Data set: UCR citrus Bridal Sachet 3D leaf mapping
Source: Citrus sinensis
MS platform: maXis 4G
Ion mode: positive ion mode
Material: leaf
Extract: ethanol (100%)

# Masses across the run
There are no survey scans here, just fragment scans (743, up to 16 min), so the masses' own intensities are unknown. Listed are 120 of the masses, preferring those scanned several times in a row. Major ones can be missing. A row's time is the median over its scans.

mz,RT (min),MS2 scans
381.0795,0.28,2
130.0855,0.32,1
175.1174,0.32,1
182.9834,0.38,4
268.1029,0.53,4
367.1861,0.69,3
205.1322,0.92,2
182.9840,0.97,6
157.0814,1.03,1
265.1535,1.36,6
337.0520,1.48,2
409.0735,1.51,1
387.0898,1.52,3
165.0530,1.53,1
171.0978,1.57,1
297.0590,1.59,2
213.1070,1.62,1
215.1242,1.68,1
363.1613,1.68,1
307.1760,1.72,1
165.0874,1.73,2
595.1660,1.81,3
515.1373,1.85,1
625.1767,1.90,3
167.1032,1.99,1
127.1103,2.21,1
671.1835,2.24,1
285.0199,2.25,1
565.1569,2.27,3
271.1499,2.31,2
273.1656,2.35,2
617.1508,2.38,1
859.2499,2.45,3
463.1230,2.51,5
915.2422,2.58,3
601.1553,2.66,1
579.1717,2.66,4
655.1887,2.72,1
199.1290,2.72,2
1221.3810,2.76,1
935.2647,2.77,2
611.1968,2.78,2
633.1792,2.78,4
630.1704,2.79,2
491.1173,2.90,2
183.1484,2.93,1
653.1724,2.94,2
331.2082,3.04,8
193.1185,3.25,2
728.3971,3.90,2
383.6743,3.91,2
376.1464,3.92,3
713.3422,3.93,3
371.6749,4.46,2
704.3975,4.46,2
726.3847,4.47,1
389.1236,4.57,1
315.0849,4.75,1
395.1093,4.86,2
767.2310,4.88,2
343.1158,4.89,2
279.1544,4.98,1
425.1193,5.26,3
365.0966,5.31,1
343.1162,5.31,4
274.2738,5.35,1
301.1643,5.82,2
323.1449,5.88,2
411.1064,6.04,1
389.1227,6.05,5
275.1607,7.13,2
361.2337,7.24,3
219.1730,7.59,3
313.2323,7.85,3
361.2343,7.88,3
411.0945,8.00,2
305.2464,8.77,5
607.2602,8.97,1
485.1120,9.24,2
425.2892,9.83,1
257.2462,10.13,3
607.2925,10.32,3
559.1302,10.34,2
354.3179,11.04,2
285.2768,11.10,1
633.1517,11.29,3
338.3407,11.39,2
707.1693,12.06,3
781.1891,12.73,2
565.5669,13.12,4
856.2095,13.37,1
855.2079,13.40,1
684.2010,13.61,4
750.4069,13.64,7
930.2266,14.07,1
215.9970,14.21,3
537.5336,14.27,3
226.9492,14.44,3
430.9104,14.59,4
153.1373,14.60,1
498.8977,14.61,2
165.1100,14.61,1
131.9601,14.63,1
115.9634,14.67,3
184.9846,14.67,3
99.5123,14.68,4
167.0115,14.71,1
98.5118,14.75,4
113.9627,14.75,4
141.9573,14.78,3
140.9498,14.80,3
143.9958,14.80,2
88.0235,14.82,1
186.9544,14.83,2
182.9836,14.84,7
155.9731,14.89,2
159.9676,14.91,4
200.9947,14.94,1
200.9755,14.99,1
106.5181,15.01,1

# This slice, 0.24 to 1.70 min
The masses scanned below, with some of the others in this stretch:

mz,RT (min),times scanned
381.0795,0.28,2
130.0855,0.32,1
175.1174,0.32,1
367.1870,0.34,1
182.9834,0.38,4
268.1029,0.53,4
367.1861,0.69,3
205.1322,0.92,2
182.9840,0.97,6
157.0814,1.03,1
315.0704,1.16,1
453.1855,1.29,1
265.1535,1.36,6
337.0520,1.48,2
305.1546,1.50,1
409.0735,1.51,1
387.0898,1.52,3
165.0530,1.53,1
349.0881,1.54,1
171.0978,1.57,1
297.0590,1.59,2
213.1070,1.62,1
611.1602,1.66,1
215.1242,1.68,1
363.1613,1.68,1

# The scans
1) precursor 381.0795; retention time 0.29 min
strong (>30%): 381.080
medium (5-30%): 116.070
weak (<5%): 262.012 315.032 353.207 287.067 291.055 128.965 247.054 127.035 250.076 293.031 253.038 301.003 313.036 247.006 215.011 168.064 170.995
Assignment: Tentative composition C12H22KO11+. This ion alone may not settle the call.

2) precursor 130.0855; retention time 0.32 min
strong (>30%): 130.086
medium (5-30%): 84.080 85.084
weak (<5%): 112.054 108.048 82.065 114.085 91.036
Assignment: C6H12NO2+; most likely C6H11NO2 as [M+H]+. No structure assigned. A better scan would help confirm this. Estimated probability 0.92.
Ranked candidates for C6H11NO2 [M+H]+: Pipecolic acid, O=C(O)C1CCCCN1 0.15; N-Methyl-L-proline, CN1CCCC1C(=O)O 0.05; cycloleucine, NC1(C(=O)O)CCCC1 0.04; something else 0.76
Peak formulas, by exact mass: 130.086 = C6H12NO2+ precursor; 84.080 = C5H10N+ (CH2O2 lost); 82.065 = C5H8N+ (CH4O2 lost)

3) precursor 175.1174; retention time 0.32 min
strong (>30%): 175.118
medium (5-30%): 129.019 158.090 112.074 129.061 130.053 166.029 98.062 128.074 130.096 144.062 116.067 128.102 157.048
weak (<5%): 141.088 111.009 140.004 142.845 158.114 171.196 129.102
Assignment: Tentative composition C6H15N4O2+. A better scan would help confirm this.

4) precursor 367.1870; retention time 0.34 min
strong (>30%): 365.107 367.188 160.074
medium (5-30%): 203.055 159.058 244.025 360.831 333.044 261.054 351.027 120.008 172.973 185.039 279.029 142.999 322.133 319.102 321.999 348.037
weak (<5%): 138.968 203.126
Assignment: Composition C18H27N2O6+; not identified further. A better scan would help confirm this.

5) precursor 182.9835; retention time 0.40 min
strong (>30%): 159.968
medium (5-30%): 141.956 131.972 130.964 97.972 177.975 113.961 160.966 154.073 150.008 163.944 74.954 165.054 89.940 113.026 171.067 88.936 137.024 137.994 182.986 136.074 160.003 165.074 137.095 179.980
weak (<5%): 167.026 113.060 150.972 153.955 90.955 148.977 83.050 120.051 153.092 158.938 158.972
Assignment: Reads as inorganic or metal-containing ion. A better scan would help confirm this. Estimated probability 0.78.

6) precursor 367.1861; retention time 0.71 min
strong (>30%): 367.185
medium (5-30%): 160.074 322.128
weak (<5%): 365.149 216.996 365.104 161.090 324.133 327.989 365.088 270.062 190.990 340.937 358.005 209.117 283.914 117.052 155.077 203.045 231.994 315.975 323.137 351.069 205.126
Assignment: Composition C18H27N2O6+; not identified further. A better scan would help confirm this.

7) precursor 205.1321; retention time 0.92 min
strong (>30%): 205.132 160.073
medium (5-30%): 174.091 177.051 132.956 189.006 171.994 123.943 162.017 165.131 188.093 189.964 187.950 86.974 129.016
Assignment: Tentative composition C12H17N2O+. A better scan would help confirm this.

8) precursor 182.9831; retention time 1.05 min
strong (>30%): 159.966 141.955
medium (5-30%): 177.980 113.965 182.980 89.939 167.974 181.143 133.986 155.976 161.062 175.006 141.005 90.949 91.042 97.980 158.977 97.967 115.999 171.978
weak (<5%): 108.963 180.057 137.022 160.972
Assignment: Reads as inorganic or metal-containing ion. Estimated probability 0.80.

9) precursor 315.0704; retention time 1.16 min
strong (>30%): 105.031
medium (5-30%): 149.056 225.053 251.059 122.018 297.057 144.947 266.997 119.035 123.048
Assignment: Composition C13H15O9+; not identified further. This ion alone may not settle the call. Some main peaks are unassigned, so the spectrum may be mixed.

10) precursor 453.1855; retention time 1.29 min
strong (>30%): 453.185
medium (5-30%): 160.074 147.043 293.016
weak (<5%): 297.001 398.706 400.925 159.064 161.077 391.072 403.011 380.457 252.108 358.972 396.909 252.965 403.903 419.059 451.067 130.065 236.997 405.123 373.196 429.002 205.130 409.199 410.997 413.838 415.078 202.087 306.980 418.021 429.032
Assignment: Composition C21H29N2O9+; not identified further. A better scan would help confirm this.

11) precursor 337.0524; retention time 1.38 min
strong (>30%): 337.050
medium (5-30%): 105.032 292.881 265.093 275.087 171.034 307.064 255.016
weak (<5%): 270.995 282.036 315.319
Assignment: Composition C13H14NaO9+; not identified further. This ion alone may not settle the call.

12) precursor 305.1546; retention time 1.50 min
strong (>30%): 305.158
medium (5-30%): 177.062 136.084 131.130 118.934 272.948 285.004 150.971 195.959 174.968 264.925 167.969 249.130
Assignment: Tentative composition C12H26NaO7+. This ion alone may not settle the call.

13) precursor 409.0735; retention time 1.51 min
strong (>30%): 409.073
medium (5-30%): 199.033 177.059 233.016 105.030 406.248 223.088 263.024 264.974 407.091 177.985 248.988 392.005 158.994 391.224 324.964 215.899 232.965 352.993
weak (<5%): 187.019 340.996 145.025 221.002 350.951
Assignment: Composition C16H18NaO11+; not identified further. A better scan would help confirm this.

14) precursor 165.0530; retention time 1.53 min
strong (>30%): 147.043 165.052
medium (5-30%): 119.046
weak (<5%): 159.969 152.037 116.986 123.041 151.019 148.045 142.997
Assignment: Composition C9H9O3+; not identified further. A better scan would help confirm this. Estimated probability 0.94.
Peak formulas, by exact mass: 165.052 = C9H9O3+ precursor; 147.043 = C9H7O2+ (H2O lost)

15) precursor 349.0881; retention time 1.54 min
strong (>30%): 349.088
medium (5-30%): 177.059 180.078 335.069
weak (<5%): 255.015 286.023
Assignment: Composition C15H18NaO8+; not identified further. This ion alone may not settle the call.

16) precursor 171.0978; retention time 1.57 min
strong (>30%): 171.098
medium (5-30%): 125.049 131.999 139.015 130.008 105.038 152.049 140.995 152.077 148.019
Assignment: Tentative composition C7H16NaO3+. This ion alone may not settle the call.

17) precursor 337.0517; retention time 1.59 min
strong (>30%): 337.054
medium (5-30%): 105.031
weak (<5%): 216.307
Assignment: C13H14NaO9+; most likely C13H14O9 as [M+Na]+. No structure assigned. This ion alone may not settle the call. Estimated probability 0.93.
Peak formulas, by exact mass: 337.054 = C13H14NaO9+ precursor; 105.031 = C5H6NaO+

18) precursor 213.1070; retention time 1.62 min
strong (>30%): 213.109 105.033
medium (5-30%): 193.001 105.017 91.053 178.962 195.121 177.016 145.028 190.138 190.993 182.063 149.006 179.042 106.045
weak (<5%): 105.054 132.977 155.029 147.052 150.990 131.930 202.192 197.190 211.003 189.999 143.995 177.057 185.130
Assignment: Mass differences fit CH5N to 182.063.

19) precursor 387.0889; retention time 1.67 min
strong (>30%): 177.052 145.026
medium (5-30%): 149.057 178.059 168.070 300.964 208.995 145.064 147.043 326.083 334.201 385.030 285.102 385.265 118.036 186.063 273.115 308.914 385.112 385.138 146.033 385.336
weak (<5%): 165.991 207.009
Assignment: Composition C16H19O11+; not identified further. A better scan would help confirm this. Some main peaks are unassigned, so the spectrum may be mixed.

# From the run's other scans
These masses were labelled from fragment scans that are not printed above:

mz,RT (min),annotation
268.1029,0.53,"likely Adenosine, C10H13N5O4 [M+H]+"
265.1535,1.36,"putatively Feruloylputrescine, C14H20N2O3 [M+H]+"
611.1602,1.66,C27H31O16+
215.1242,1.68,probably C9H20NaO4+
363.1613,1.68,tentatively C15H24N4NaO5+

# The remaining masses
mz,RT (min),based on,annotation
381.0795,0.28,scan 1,tentatively C12H22KO11+
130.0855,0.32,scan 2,probably C6H11NO2 [M+H]+
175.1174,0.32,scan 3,tentatively C6H15N4O2+
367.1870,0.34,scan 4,probably C18H27N2O6+
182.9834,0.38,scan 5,probably an inorganic or metal-containing ion
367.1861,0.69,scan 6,probably C18H27N2O6+
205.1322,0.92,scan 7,tentatively C12H17N2O+
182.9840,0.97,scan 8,probably an inorganic or metal-containing ion
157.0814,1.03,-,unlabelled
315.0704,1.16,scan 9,probably C13H15O9+ (the spectrum may be mixed)
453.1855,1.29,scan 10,probably C21H29N2O9+
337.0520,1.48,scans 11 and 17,probably C13H14O9 [M+Na]+
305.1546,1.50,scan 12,tentatively C12H26NaO7+
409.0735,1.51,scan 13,probably C16H18NaO11+
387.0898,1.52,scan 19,probably C16H19O11+ (the spectrum may be mixed)
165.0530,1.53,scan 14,probably C9H9O3+
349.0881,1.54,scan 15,probably C15H18NaO8+
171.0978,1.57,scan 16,tentatively C7H16NaO3+
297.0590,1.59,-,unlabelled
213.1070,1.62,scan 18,unlabelled